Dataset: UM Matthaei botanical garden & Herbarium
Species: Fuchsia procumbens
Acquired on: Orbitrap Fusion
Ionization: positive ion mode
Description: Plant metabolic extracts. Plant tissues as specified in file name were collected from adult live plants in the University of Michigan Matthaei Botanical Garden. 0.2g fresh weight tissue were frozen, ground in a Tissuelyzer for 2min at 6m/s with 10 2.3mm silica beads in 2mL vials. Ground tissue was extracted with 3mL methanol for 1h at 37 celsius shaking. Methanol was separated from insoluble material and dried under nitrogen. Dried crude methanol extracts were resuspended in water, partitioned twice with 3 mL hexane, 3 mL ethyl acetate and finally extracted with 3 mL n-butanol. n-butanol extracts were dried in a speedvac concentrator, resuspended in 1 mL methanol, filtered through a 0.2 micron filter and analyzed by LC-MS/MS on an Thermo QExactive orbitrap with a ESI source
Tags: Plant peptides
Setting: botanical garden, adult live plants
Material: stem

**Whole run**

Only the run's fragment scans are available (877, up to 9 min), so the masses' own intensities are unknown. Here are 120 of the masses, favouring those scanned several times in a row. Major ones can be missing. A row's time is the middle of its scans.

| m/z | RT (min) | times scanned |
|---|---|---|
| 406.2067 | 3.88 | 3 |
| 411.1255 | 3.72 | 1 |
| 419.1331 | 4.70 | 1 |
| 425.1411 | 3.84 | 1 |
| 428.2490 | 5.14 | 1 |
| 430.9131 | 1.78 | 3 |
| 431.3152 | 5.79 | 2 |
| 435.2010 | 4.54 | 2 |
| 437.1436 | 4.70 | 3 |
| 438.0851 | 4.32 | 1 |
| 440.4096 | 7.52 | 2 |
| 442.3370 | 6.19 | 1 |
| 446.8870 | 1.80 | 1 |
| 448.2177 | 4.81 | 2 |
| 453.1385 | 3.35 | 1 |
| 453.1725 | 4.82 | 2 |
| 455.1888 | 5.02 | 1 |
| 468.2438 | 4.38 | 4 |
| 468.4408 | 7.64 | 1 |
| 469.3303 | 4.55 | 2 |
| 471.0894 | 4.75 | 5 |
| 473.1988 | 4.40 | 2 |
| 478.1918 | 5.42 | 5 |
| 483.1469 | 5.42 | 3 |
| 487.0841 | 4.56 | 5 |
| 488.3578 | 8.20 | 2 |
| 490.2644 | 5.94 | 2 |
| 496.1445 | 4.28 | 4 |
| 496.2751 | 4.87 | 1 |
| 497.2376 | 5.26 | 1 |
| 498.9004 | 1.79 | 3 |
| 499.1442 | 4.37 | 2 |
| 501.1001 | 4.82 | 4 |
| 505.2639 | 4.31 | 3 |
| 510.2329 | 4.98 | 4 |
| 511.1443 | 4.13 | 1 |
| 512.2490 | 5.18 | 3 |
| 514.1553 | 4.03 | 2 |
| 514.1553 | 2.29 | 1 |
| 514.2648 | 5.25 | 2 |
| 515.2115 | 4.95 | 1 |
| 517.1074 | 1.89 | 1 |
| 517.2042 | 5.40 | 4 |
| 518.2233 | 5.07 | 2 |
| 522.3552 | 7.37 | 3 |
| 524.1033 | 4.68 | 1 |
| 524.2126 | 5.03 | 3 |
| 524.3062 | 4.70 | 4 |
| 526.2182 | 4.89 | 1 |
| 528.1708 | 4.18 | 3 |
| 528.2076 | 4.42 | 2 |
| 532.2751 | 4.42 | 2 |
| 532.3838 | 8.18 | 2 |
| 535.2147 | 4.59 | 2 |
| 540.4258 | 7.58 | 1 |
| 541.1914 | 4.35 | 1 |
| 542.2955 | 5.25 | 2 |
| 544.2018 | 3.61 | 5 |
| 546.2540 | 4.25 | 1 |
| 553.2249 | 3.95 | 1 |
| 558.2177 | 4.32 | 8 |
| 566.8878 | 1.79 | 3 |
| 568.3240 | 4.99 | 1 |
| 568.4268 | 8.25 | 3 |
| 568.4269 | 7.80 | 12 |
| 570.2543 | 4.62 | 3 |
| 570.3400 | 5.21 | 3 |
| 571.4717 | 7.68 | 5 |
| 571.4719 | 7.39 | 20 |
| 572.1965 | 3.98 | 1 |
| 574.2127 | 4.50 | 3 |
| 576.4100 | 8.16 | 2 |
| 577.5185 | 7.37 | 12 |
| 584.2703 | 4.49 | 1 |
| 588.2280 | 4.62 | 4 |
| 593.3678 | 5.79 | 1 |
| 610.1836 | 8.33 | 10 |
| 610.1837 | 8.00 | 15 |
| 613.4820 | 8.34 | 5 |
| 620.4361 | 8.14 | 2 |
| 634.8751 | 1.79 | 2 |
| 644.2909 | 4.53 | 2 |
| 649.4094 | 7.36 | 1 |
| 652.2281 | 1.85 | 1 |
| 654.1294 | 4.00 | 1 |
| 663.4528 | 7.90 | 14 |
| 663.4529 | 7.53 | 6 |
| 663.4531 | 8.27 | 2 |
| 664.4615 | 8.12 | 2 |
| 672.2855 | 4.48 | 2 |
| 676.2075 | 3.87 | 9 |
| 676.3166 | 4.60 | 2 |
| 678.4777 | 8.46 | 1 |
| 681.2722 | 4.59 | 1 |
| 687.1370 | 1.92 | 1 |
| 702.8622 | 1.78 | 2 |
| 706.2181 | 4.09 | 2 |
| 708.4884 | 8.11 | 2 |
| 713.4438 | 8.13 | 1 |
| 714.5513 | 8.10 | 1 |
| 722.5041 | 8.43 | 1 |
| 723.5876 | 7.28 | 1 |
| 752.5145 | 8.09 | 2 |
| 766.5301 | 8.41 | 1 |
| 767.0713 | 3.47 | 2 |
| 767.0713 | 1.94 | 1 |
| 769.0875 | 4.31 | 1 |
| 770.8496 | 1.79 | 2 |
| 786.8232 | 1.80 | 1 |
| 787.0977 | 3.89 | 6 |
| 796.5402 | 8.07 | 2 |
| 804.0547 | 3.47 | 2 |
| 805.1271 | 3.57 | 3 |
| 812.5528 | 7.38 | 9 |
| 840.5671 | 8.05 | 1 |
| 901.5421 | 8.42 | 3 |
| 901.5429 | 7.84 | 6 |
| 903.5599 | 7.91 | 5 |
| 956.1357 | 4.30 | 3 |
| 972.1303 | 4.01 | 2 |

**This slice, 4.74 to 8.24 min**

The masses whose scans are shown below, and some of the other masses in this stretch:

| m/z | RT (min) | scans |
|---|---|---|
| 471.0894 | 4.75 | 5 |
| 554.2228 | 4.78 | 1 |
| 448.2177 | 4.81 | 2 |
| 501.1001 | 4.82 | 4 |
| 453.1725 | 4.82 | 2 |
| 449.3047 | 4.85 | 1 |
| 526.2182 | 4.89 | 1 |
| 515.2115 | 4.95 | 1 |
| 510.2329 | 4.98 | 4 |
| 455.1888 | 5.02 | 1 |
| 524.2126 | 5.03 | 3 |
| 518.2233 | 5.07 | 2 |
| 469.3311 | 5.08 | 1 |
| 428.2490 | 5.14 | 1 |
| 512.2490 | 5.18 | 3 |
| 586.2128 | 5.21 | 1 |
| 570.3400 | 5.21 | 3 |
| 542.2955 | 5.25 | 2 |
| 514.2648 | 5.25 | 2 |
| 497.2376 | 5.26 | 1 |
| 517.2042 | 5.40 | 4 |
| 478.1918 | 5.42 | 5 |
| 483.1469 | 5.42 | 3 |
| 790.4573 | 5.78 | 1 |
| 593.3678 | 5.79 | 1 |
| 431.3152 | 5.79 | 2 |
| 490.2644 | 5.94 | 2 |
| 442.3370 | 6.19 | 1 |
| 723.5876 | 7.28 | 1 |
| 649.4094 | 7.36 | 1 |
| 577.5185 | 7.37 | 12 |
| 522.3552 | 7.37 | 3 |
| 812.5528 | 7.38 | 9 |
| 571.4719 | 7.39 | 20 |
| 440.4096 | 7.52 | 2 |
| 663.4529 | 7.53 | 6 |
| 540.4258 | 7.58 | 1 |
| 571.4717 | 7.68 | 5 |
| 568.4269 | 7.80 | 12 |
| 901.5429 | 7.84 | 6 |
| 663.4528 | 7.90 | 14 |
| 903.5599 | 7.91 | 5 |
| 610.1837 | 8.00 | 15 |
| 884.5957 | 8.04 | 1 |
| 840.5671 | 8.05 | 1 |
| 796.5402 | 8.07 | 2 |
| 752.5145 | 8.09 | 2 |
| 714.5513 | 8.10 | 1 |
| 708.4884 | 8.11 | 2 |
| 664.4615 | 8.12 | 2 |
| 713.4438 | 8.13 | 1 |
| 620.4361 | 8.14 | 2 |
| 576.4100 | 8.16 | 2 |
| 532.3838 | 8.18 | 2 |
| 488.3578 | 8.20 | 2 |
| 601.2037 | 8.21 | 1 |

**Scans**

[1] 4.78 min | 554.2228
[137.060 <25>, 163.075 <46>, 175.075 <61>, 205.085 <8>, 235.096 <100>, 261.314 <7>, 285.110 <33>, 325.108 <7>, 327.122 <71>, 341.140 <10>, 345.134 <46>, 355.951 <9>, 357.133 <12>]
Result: Likely formula C26H32O12 ([M+NH4]+, ion C26H36NO12+).
Possible structures for C26H32O12 [M+NH4]+ (probability): COc1cc(C2Oc3c(OC)cc(CCC(=O)O)cc3C2COC2OC(CO)C(O)C(O)C2O)ccc1O (in silico), p=0.08; 1-Hydroxypinoresinol 1-O-glucoside, COc1cc(C2OCC3(OC4OC(CO)C(O)C(O)C4O)C(c4ccc(O)c(OC)c4)OCC23)ccc1O, p=0.06; none of these, p=0.86
Fragment ions: 137.060: C8H9O2+; 163.075: C10H11O2+; 175.075: C11H11O2+; 205.085: C12H13O3+; 235.096: C13H15O4+; 327.122: C19H19O5+; 341.140: C20H21O5+; 345.134: C19H21O6+; 357.133: C20H21O6+

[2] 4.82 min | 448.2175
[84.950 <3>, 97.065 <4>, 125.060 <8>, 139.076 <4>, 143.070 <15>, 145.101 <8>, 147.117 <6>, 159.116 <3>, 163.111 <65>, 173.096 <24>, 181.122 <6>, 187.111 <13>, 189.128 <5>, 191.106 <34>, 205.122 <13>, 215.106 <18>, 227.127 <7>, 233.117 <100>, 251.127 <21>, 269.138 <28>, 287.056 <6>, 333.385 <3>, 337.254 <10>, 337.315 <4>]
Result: Likely formula C20H30O10 ([M+NH4]+, ion C20H34NO10+).
Possible structures for C20H30O10 [M+NH4]+ (probability): CC(C=CC(=O)O)=CC=CCC(OC1OC(CO)C(O)C(O)C1O)C(C)CC(=O)O, p=0.41; none of these, p=0.59
Fragment ions: 125.060: C7H9O2+; 139.076: C8H11O2+; 143.070: C7H11O3+; 145.101: C11H13+; 147.117: C11H15+; 163.111: C11H15O+; 173.096: C12H13O+; 181.122: C11H17O2+; 187.111: C13H15O+; 189.128: C13H17O+; 191.106: C12H15O2+; 205.122: C13H17O2+; 215.106: C14H15O2+; 227.127: C12H19O4+; 233.117: C14H17O3+; 251.127: C14H19O4+; 269.138: C14H21O5+

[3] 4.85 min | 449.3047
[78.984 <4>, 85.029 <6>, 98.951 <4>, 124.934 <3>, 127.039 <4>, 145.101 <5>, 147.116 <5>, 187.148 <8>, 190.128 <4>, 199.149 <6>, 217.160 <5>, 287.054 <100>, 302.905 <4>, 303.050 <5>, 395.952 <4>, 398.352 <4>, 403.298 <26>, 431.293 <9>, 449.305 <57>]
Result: Best ion formula, uncertain: C30H41O3+. Some main peaks are unassigned, so the spectrum may be mixed.

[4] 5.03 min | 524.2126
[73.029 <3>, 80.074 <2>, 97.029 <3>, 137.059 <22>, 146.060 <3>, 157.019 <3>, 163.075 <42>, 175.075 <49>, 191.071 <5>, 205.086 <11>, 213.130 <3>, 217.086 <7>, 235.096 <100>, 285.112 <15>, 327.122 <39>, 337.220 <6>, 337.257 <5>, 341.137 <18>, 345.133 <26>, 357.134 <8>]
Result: Likely formula C25H30O11 ([M+NH4]+, ion C25H34NO11+).
Fragment ions: 137.059: C8H9O2+; 163.075: C10H11O2+; 175.075: C11H11O2+; 191.071: C11H11O3+; 205.086: C12H13O3+; 217.086: C13H13O3+; 235.096: C13H15O4+; 285.112: C17H17O4+; 327.122: C19H19O5+; 341.137: C20H21O5+; 345.133: C19H21O6+; 357.134: C20H21O6+

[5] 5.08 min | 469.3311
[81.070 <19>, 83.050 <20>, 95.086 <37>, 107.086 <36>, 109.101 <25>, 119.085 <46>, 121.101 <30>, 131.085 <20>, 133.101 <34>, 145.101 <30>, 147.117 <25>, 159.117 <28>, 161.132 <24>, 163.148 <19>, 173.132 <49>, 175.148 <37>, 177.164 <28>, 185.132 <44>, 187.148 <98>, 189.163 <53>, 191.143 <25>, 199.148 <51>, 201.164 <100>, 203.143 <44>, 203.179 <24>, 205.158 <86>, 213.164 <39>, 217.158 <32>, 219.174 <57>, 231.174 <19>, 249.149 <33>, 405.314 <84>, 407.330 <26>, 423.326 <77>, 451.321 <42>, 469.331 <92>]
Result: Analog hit: Asiatic Acid | CC1CCC2(C(=O)O)CCC3(C)C(=CCC4C5(C)CC(O)C(O)C(C)(CO)C5CCC43C)C2C1C | [M+H-H2O]+ | delta -2.0157 | -H2. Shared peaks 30, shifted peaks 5. Ion formula C30H45O4+. Treat the relationship as a lead only.
Fragment ions: 81.070: C6H9+; 95.086: C7H11+; 107.086: C8H11+; 109.101: C8H13+; 119.085: C9H11+; 121.101: C9H13+; 131.085: C10H11+; 133.101: C10H13+; 145.101: C11H13+; 147.117: C11H15+; 159.117: C12H15+; 161.132: C12H17+; 163.148: C12H19+; 173.132: C13H17+; 175.148: C13H19+; 177.164: C13H21+; 185.132: C14H17+; 187.148: C14H19+; 189.163: C14H21+; 191.143: C13H19O+; 199.148: C15H19+; 201.164: C15H21+; 203.143: C14H19O+; 203.179: C15H23+; 205.158: C14H21O+; 213.164: C16H21+; 217.158: C15H21O+; 219.174: C15H23O+; 405.314: C29H41O+ (loss of CH2O2 + H2O); 407.330: C29H43O+ (loss of CH2O3); 423.326: C29H43O2+ (loss of CH2O2); 451.321: C30H43O3+ (loss of H2O); 469.331: C30H45O4+ precursor

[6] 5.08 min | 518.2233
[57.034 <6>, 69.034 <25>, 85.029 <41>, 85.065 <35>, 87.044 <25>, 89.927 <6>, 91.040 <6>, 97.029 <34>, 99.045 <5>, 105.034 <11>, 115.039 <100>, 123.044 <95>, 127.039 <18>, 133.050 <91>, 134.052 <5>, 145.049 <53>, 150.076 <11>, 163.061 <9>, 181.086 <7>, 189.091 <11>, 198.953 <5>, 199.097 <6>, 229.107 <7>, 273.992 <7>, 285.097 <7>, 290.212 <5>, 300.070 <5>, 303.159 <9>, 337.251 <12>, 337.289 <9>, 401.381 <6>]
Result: Likely formula C23H32O12 ([M+NH4]+, ion C23H36NO12+).
Fragment ions: 57.034: C3H5O+; 69.034: C4H5O+; 85.029: C4H5O2+; 85.065: C5H9O+; 87.044: C4H7O2+; 91.040: C3H7O3+; 97.029: C5H5O2+; 99.045: C5H7O2+; 105.034: C7H5O+; 115.039: C5H7O3+; 123.044: C7H7O2+; 127.039: C6H7O3+; 133.050: C5H9O4+; 145.049: C6H9O4+; 150.076: C5H12NO4+; 163.061: C6H11O5+; 181.086: C10H13O3+; 189.091: C12H13O2+; 199.097: C10H15O4+; 229.107: C11H17O5+; 285.097: C13H17O7+; 290.212: C18H28NO2+; 300.070: C12H14NO8+; 303.159: C18H23O4+

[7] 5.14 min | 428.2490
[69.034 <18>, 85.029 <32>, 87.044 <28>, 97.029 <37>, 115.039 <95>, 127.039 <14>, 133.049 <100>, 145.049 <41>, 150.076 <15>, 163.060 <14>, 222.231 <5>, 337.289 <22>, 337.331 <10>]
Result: Likely formula C18H34O10 ([M+NH4]+, ion C18H38NO10+).
Fragment ions: 69.034: C4H5O+; 85.029: C4H5O2+; 87.044: C4H7O2+; 97.029: C5H5O2+; 115.039: C5H7O3+; 127.039: C6H7O3+; 133.049: C5H9O4+; 145.049: C6H9O4+; 150.076: C5H12NO4+; 163.060: C6H11O5+

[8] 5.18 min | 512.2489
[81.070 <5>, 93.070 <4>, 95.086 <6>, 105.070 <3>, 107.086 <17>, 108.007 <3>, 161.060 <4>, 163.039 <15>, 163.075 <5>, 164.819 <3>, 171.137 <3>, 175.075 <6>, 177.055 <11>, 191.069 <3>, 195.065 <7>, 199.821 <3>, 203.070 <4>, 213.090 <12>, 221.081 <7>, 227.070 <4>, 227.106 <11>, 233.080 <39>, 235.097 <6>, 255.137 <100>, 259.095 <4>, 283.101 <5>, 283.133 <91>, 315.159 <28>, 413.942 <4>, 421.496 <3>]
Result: Likely formula C25H34O10 ([M+NH4]+, ion C25H38NO10+).
Fragment ions: 81.070: C6H9+; 93.070: C7H9+; 95.086: C7H11+; 107.086: C8H11+; 163.039: C9H7O3+; 163.075: C10H11O2+; 175.075: C11H11O2+; 177.055: C10H9O3+; 195.065: C10H11O4+; 203.070: C12H11O3+; 213.090: C14H13O2+; 221.081: C12H13O4+; 227.106: C15H15O2+; 233.080: C13H13O4+; 235.097: C13H15O4+; 255.137: C17H19O2+; 259.095: C15H15O4+; 315.159: C19H23O4+

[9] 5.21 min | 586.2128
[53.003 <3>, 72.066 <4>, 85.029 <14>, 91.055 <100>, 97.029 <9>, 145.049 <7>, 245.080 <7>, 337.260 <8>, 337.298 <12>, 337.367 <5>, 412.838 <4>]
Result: Likely formula C26H32O14 ([M+NH4]+, ion C26H36NO14+).
Fragment ions: 85.029: C4H5O2+; 91.055: C7H7+; 97.029: C5H5O2+; 145.049: C6H9O4+; 245.080: C14H13O4+

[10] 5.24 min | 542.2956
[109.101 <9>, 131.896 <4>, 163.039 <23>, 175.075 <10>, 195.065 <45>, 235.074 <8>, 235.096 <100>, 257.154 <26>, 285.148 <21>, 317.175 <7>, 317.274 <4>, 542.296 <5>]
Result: Likely formula C27H40O10 ([M+NH4]+, ion C27H44NO10+).
Fragment ions: 109.101: C8H13+; 163.039: C9H7O3+; 175.075: C11H11O2+; 195.065: C10H11O4+; 235.074: C16H11O2+; 235.096: C13H15O4+; 257.154: C17H21O2+; 285.148: C18H21O3+; 317.175: C19H25O4+; 542.296: C27H44NO10+ precursor

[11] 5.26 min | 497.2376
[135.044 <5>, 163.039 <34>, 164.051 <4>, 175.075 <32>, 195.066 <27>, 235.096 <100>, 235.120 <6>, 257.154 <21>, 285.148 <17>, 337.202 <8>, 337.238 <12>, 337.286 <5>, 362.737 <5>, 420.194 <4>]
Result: Best ion formula, uncertain: C25H37O10+.
Fragment ions: 135.044: C8H7O2+; 163.039: C9H7O3+; 175.075: C11H11O2+; 195.066: C10H11O4+; 235.096: C13H15O4+; 257.154: C17H21O2+; 285.148: C18H21O3+; 337.202: C19H29O5+; 337.238: C20H33O4+

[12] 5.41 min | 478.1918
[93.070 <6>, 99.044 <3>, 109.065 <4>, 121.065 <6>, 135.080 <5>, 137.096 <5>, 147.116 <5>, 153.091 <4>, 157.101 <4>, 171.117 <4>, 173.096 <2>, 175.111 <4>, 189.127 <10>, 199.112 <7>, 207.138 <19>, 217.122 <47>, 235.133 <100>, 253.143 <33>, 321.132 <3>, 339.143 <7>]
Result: Best ion formula, uncertain: C20H32NO12+.
Fragment ions: 93.070: C7H9+; 121.065: C8H9O+; 135.080: C9H11O+; 137.096: C9H13O+; 147.116: C11H15+; 189.127: C13H17O+; 199.112: C14H15O+; 207.138: C13H19O2+; 217.122: C14H17O2+; 235.133: C14H19O3+; 253.143: C14H21O4+; 339.143: C17H23O7+

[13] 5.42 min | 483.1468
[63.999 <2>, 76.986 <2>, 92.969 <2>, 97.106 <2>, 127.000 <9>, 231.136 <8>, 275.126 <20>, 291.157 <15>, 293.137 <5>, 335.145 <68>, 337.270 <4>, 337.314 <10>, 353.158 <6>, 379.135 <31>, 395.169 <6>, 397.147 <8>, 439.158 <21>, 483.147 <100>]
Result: Likely formula C20H28O12 ([M+Na]+, ion C20H28NaO12+).
Fragment ions: 127.000: C3H4NaO4+; 231.136: C13H20NaO2+; 275.126: C14H20NaO4+; 291.157: C15H24NaO4+; 293.137: C14H22NaO5+; 335.145: C16H24NaO6+; 379.135: C17H24NaO8+; 397.147: C17H26NaO9+ (loss of C3H2O3); 439.158: C19H28NaO10+ (loss of CO2); 483.147: C20H28NaO12+ precursor

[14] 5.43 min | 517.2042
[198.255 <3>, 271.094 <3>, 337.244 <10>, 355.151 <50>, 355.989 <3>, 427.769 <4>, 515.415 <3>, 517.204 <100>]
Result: Best ion formula, uncertain: C25H34NaO10+.
Fragment ions: 271.094: C14H16NaO4+; 355.151: C19H24NaO5+; 517.204: C25H34NaO10+ precursor

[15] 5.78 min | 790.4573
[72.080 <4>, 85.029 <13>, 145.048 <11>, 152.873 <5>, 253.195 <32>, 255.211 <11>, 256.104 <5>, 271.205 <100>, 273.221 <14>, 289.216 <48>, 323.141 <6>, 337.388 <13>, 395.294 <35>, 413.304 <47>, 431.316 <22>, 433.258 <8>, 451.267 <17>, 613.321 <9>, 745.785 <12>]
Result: Likely formula C39H64O15 ([M+NH4]+, ion C39H68NO15+).
Fragment ions: 85.029: C4H5O2+; 253.195: C19H25+; 255.211: C19H27+; 256.104: C8H18NO8+; 271.205: C19H27O+; 273.221: C19H29O+; 289.216: C19H29O2+; 395.294: C27H39O2+; 413.304: C27H41O3+; 431.316: C27H43O4+; 433.258: C25H37O6+; 451.267: C25H39O7+; 613.321: C31H49O12+

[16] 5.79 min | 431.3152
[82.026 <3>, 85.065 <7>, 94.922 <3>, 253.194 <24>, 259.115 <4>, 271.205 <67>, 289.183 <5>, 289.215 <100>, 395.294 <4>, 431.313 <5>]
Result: The ion is C27H43O4+.
Fragment ions: 85.065: C5H9O+; 253.194: C19H25+; 271.205: C19H27O+; 289.215: C19H29O2+; 395.294: C27H39O2+ (loss of 2 H2O); 431.313: C27H43O4+ precursor

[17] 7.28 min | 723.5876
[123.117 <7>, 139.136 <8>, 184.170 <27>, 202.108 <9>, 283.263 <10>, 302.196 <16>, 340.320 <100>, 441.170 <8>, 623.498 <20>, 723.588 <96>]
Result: Best ion formula, uncertain: C42H79N2O7+.
Fragment ions: 123.117: C9H15+; 184.170: C11H22NO+; 202.108: C9H16NO4+; 283.263: C18H35O2+; 302.196: C15H28NO5+; 340.320: C21H42NO2+; 623.498: C36H67N2O6+; 723.588: C42H79N2O7+ precursor

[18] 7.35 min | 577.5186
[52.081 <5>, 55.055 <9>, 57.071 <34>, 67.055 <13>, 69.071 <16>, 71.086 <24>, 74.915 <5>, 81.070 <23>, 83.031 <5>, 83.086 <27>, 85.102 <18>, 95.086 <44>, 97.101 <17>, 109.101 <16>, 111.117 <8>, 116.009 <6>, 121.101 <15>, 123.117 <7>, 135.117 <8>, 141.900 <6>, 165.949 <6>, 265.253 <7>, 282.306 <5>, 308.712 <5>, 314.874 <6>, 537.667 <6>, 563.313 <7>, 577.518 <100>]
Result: The ion is C37H69O4+.
Fragment ions: 55.055: C4H7+; 57.071: C4H9+; 67.055: C5H7+; 69.071: C5H9+; 71.086: C5H11+; 81.070: C6H9+; 83.086: C6H11+; 85.102: C6H13+; 95.086: C7H11+; 97.101: C7H13+; 109.101: C8H13+; 111.117: C8H15+; 121.101: C9H13+; 123.117: C9H15+; 135.117: C10H15+; 265.253: C18H33O+; 577.518: C37H69O4+ precursor

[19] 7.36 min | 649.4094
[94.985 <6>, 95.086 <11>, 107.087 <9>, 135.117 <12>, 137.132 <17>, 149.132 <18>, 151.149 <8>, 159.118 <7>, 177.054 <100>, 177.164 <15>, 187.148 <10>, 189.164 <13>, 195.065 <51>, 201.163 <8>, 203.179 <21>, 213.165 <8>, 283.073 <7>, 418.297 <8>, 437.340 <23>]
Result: [M+H]+ of C40H56O7; a weak lead is COc1cc(C=CC(=O)OC2C(O)CC3(C)C(CCC4(C)C3CC=C3C5C(C)C(C)CCC5(C(=O)O)CCC34C)C2(C)C)ccc1O or something close to it. Likely class: Prenol lipids.
Possible structures for C40H56O7 [M+H]+ (probability): COc1cc(C=CC(=O)OC2C(O)CC3(C)C(CCC4(C)C3CC=C3C5C(C)C(C)CCC5(C(=O)O)CCC34C)C2(C)C)ccc1O, p=0.05; COc1cc(C=CC(=O)OCC23CCC4(C(=O)O)CCC(C)C(C)C4C2=CCC2C4(C)CCC(O)C(C)(C)C4CCC23C)ccc1O, p=0.05; Eucalyptolic acid, COc1cc(C=CC(=O)OC2C(O)CC3(C)C(CCC4(C)C3CC=C3C5CC(C)(C)CCC5(C(=O)O)CCC34C)C2(C)C)ccc1O, p=0.04; COc1cc(C=CC(=O)OCC23CCC4(C(=O)O)CCC(C)(C)CC4C2=CCC2C4(C)CCC(O)C(C)(C)C4CCC23C)ccc1O, p=0.04; none of these, p=0.82
Fragment ions: 95.086: C7H11+; 135.117: C10H15+; 137.132: C10H17+; 149.132: C11H17+; 151.149: C11H19+; 159.118: C12H15+; 177.054: C10H9O3+; 177.164: C13H21+; 187.148: C14H19+; 189.164: C14H21+; 195.065: C10H11O4+; 201.163: C15H21+; 203.179: C15H23+; 437.340: C30H45O2+

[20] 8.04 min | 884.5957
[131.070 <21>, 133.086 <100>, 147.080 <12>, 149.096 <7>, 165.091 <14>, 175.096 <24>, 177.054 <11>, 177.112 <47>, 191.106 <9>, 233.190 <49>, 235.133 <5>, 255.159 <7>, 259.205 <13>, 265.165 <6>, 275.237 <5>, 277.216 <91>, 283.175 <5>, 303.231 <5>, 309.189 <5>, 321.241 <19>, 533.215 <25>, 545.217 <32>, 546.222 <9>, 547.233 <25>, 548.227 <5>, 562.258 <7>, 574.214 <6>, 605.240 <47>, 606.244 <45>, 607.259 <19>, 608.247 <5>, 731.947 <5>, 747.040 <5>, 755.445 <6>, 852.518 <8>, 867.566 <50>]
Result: Best ion formula, uncertain: C44H86NO16+. A better scan would help confirm this.
Possible structures for C44H82O16 [M+NH4]+ (probability): CC(C)(C)CC(C)(C)c1ccc(OCCOCCOCCOCCOCCOCCOCCOCCOCCOCCOCCOCCOCCOCCOCCO)cc1, p=0.26; CCCCCCCCc1ccc(OCCOCCOCCOCCOCCOCCOCCOCCOCCOCCOCCOCCOCCOCCOCCO)cc1, p=0.07; none of these, p=0.67
Fragment ions: 131.070: C6H11O3+; 133.086: C6H13O3+; 147.080: C10H11O+; 149.096: C10H13O+; 165.091: C10H13O2+; 175.096: C8H15O4+; 177.054: C10H9O3+; 177.112: C8H17O4+; 191.106: C12H15O2+; 233.190: C16H25O+; 235.133: C14H19O3+; 255.159: C14H23O4+; 259.205: C18H27O+; 265.165: C12H25O6+; 275.237: C19H31O+; 277.216: C18H29O2+; 283.175: C12H27O7+; 303.231: C20H31O2+; 309.189: C14H29O7+; 321.241: C20H33O3+; 755.445: C36H67O16+; 867.566: C44H83O16+ (loss of NH3)

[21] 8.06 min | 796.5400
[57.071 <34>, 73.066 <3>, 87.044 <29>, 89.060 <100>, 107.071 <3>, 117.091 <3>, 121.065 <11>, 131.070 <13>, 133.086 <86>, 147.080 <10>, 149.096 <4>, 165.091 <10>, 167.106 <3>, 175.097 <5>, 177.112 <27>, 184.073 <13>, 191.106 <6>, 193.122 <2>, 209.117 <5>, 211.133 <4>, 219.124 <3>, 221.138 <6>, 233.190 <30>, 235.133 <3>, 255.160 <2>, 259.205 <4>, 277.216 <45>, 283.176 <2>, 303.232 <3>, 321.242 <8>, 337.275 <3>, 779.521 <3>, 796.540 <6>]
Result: Likely formula C40H74O14 ([M+NH4]+, ion C40H78NO14+). Likely class: Benzene and substituted derivatives.
Possible structures for C40H74O14 [M+NH4]+ (probability): Triton X-100.13, CC(C)(C)CC(C)(C)c1ccc(OCCOCCOCCOCCOCCOCCOCCOCCOCCOCCOCCOCCOCCO)cc1, p=0.48; CCCCCCCCc1ccc(OCCOCCOCCOCCOCCOCCOCCOCCOCCOCCOCCOCCOCCO)cc1, p=0.15; none of these, p=0.37
Fragment ions: 57.071: C4H9+; 87.044: C4H7O2+; 89.060: C4H9O2+; 121.065: C8H9O+; 131.070: C6H11O3+; 133.086: C6H13O3+; 147.080: C10H11O+; 165.091: C10H13O2+; 175.097: C8H15O4+; 177.112: C8H17O4+; 191.106: C12H15O2+; 209.117: C12H17O3+; 221.138: C10H21O5+; 233.190: C16H25O+; 259.205: C18H27O+; 277.216: C18H29O2+; 321.242: C20H33O3+; 796.540: C40H78NO14+ precursor

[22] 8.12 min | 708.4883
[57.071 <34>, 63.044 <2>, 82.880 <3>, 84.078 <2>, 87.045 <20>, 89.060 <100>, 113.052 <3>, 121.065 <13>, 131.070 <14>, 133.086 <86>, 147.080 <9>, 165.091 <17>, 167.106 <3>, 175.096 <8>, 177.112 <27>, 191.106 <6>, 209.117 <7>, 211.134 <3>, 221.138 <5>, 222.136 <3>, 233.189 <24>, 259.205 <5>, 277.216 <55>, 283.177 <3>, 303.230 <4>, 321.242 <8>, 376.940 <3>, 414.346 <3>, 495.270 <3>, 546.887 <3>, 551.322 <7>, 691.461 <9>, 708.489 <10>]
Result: [M+NH4]+ of C36H66O12; best candidate, uncertain: Octoxynol-11, CC(C)(C)CC(C)(C)c1ccc(OCCOCCOCCOCCOCCOCCOCCOCCOCCOCCOCCO)cc1.
Possible structures for C36H66O12 [M+NH4]+ (probability): Octoxynol-11, CC(C)(C)CC(C)(C)c1ccc(OCCOCCOCCOCCOCCOCCOCCOCCOCCOCCOCCO)cc1, p=0.64; CCCCCCCCc1ccc(OCCOCCOCCOCCOCCOCCOCCOCCOCCOCCOCCO)cc1, p=0.03; none of these, p=0.33
Fragment ions: 57.071: C4H9+; 87.045: C4H7O2+; 89.060: C4H9O2+; 121.065: C8H9O+; 131.070: C6H11O3+; 133.086: C6H13O3+; 147.080: C10H11O+; 165.091: C10H13O2+; 175.096: C8H15O4+; 177.112: C8H17O4+; 191.106: C12H15O2+; 209.117: C12H17O3+; 221.138: C10H21O5+; 233.189: C16H25O+; 259.205: C18H27O+; 277.216: C18H29O2+; 321.242: C20H33O3+; 691.461: C36H67O12+ (loss of NH3); 708.489: C36H70NO12+ precursor

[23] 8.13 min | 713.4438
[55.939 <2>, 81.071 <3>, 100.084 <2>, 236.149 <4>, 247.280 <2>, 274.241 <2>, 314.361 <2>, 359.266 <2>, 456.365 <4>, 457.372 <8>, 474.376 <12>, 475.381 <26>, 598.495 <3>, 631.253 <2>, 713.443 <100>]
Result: Comes out with scan 22, and the two masses fit one molecule, C36H66O12, as [M+NH4]+ there and [M+Na]+ here. The ion is then C36H66NaO12+.

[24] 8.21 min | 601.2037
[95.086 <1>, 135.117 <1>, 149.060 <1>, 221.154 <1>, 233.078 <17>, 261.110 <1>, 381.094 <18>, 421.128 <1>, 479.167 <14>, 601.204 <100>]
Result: Likely formula C32H34O10 ([M+Na]+, ion C32H34NaO10+). This ion alone may not settle the call.
Fragment ions: 233.078: C11H14NaO4+; 261.110: C13H18NaO4+; 381.094: C19H18NaO7+; 479.167: C25H28NaO8+; 601.204: C32H34NaO10+ precursor

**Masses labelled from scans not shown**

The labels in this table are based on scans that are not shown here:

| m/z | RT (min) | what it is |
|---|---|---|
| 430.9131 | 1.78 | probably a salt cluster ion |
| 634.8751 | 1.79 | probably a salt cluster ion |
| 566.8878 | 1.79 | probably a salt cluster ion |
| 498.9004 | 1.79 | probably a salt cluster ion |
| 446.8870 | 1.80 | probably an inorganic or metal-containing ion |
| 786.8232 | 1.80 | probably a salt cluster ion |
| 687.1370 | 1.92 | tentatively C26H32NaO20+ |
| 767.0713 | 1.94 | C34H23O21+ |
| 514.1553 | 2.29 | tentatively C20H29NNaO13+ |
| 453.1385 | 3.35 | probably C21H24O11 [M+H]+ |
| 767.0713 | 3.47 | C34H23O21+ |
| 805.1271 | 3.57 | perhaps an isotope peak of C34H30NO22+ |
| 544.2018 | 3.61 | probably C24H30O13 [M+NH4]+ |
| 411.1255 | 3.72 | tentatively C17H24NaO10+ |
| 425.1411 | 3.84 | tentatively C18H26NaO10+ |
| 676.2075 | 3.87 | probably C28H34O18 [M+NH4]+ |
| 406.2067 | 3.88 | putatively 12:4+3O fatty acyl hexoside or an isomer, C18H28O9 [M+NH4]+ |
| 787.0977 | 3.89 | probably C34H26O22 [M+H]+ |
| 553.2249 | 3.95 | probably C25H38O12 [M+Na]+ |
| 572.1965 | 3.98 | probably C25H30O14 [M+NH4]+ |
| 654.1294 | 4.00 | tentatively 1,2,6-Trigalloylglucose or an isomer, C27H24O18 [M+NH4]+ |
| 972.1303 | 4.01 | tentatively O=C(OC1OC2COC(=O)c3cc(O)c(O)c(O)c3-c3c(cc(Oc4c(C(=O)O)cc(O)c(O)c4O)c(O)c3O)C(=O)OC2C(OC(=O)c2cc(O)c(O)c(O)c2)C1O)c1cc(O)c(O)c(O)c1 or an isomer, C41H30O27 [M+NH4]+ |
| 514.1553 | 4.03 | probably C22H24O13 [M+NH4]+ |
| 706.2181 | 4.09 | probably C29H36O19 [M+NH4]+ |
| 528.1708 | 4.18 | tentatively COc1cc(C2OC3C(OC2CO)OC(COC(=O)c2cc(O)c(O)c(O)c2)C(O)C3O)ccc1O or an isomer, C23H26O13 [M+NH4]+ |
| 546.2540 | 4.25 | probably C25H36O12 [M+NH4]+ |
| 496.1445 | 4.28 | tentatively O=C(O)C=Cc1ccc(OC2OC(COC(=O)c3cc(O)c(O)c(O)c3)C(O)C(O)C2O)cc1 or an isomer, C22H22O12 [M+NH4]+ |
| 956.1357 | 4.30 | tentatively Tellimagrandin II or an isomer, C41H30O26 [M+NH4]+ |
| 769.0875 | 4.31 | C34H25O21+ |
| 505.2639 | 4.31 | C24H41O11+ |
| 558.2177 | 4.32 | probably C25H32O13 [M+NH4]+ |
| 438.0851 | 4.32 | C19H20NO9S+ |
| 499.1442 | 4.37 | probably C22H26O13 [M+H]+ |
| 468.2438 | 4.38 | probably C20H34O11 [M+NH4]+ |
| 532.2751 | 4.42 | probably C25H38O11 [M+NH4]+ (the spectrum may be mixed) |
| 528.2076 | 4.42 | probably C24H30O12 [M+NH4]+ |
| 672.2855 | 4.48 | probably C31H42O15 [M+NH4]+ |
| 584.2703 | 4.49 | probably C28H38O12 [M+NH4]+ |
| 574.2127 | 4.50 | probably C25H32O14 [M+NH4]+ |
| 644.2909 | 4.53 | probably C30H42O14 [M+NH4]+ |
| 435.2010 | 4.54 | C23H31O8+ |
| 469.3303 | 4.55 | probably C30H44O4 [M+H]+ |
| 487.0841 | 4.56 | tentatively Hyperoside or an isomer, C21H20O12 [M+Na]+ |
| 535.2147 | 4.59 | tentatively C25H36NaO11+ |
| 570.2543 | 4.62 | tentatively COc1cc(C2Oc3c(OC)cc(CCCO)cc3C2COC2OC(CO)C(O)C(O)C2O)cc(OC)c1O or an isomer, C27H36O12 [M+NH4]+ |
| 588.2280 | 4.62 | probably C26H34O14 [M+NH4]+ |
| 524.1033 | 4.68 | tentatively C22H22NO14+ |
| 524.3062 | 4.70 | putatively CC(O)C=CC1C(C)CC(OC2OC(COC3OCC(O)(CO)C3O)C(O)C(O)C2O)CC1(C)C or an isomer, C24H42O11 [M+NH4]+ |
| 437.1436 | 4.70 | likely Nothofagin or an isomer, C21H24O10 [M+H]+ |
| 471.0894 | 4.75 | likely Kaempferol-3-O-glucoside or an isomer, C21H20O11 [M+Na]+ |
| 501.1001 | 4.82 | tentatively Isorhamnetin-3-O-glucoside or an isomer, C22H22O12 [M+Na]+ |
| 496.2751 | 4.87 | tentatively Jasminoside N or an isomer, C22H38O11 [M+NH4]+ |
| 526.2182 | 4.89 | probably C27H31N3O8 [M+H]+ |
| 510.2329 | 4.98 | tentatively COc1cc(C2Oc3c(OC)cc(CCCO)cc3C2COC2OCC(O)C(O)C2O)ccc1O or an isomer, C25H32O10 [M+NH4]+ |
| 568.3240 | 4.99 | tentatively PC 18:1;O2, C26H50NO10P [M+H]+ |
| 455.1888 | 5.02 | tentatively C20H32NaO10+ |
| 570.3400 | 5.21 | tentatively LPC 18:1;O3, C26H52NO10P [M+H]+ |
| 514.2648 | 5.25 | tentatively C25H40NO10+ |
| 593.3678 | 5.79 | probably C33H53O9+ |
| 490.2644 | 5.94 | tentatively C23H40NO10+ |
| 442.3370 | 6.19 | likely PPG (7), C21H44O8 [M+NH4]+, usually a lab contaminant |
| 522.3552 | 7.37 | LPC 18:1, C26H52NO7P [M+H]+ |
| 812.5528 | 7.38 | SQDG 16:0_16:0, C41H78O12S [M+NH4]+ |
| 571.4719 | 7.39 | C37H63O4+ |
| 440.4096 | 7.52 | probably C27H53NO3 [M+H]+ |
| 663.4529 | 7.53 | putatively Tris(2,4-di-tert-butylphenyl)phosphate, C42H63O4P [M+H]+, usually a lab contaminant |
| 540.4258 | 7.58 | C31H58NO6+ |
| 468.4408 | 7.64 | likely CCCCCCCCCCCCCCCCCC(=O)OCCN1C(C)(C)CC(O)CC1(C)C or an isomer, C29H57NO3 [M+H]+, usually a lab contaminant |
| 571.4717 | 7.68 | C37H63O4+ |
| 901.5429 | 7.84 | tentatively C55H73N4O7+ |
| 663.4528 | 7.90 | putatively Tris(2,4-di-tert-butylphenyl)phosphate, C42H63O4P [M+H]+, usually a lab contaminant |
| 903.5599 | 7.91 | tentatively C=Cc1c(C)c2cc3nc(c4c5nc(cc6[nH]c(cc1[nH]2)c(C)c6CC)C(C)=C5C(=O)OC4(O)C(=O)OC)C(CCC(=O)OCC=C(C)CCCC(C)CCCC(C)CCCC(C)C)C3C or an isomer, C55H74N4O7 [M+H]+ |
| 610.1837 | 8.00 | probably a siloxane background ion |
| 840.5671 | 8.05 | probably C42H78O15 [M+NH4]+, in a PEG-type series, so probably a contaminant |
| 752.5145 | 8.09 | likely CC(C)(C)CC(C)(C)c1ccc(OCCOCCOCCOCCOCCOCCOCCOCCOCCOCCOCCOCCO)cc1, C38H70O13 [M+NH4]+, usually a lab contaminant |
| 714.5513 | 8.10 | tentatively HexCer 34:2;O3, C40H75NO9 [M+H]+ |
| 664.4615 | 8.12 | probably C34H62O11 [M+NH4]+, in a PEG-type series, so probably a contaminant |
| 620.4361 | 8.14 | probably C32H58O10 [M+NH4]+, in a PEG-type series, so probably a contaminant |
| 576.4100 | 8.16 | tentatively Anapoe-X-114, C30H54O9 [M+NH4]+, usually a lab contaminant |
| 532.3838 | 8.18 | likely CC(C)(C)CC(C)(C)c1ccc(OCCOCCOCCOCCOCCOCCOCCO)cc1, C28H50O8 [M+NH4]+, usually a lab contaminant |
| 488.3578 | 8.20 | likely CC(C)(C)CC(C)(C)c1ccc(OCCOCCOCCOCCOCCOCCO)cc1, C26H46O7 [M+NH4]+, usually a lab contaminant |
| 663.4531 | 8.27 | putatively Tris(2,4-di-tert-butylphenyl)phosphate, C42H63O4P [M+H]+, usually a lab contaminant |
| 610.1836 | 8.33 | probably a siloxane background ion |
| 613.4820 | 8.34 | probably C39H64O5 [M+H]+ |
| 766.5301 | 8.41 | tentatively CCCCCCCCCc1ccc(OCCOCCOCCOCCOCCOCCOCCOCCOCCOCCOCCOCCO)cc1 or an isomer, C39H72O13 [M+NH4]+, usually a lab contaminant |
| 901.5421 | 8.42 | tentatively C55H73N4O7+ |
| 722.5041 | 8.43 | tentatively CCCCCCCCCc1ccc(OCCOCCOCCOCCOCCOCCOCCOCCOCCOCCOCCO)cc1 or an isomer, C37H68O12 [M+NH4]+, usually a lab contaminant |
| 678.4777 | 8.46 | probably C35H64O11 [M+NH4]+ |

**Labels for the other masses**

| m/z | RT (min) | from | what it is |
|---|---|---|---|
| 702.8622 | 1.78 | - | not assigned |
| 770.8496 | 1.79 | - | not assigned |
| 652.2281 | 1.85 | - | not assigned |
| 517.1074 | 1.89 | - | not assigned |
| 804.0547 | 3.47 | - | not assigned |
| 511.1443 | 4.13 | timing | probably [M+H]+ of the molecule that gives 528.1708 (C23H26O13) |
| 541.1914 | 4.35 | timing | probably [M+H]+ of the molecule that gives 558.2177 (C25H32O13) |
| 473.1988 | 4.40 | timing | probably [M+Na]+ of the molecule that gives 468.2438 (C20H34O11) |
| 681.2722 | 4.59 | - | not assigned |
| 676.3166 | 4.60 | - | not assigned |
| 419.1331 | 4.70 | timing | probably [M+H-H2O]+ of the molecule that gives 437.1436 (likely Nothofagin or an isomer) |
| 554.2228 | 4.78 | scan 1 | probably C26H32O12 [M+NH4]+ |
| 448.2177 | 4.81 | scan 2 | probably C20H30O10 [M+NH4]+ |
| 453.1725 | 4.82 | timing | probably [M+Na]+ of the molecule that gives 448.2177 (C20H30O10) |
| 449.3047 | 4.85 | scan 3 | tentatively C30H41O3+ (the spectrum may be mixed) |
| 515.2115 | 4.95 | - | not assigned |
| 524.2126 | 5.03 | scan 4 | probably C25H30O11 [M+NH4]+ |
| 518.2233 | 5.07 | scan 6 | probably C23H32O12 [M+NH4]+ |
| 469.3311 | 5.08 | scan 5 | C30H45O4+ |
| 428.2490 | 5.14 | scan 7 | probably C18H34O10 [M+NH4]+ |
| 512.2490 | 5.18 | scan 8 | probably C25H34O10 [M+NH4]+ |
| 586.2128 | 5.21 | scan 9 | probably C26H32O14 [M+NH4]+ |
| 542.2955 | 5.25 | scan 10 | probably C27H40O10 [M+NH4]+ |
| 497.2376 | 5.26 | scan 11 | tentatively C25H37O10+ |
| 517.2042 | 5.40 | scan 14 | tentatively C25H34NaO10+ |
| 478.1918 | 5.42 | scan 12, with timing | probably [M+NH4]+ of the molecule that gives 483.1469 (C20H28O12) |
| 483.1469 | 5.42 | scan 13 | probably C20H28O12 [M+Na]+ |
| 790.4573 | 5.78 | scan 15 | probably C39H64O15 [M+NH4]+ |
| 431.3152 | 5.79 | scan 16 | C27H43O4+ |
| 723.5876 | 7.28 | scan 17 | tentatively C42H79N2O7+ |
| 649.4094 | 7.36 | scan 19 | tentatively COc1cc(C=CC(=O)OC2C(O)CC3(C)C(CCC4(C)C3CC=C3C5C(C)C(C)CCC5(C(=O)O)CCC34C)C2(C)C)ccc1O or an isomer, C40H56O7 [M+H]+ |
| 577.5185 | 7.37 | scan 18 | C37H69O4+ |
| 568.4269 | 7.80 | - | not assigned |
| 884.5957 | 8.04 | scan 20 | tentatively C44H86NO16+, in a PEG-type series, so probably a contaminant |
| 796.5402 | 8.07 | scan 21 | probably C40H74O14 [M+NH4]+, in a PEG-type series, so probably a contaminant |
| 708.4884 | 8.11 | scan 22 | tentatively Octoxynol-11, C36H66O12 [M+NH4]+, usually a lab contaminant |
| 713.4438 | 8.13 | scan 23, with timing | probably [M+Na]+ of the molecule that gives 708.4884 (tentatively Octoxynol-11), usually a lab contaminant |
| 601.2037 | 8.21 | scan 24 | probably C32H34O10 [M+Na]+ |
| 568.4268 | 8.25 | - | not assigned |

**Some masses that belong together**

- At 4.18 min, 2 masses probably come from one molecule, tentatively COc1cc(C2OC3C(OC2CO)OC(COC(=O)c2cc(O)c(O)c(O)c2)C(O)C3O)ccc1O or an isomer (C23H26O13): 528.1708 [M+NH4]+ and 511.1443 [M+H]+.
- At 4.32 min, 2 masses probably come from one molecule, C25H32O13: 558.2177 [M+NH4]+ and 541.1914 [M+H]+.
- At 4.38 min, 2 masses probably come from one molecule, C20H34O11: 468.2438 [M+NH4]+ and 473.1988 [M+Na]+.
- At 4.70 min, 2 masses probably come from one molecule, likely Nothofagin or an isomer (C21H24O10): 437.1436 [M+H]+ and 419.1331 [M+H-H2O]+.
- At 4.81 min, 2 masses probably come from one molecule, C20H30O10: 448.2177 [M+NH4]+ and 453.1725 [M+Na]+.
- At 5.42 min, 2 masses probably come from one molecule, C20H28O12: 483.1469 [M+Na]+ and 478.1918 [M+NH4]+.
- At 8.11 min, 2 masses probably come from one molecule, tentatively Octoxynol-11 (C36H66O12), usually a lab contaminant: 708.4884 [M+NH4]+ and 713.4438 [M+Na]+.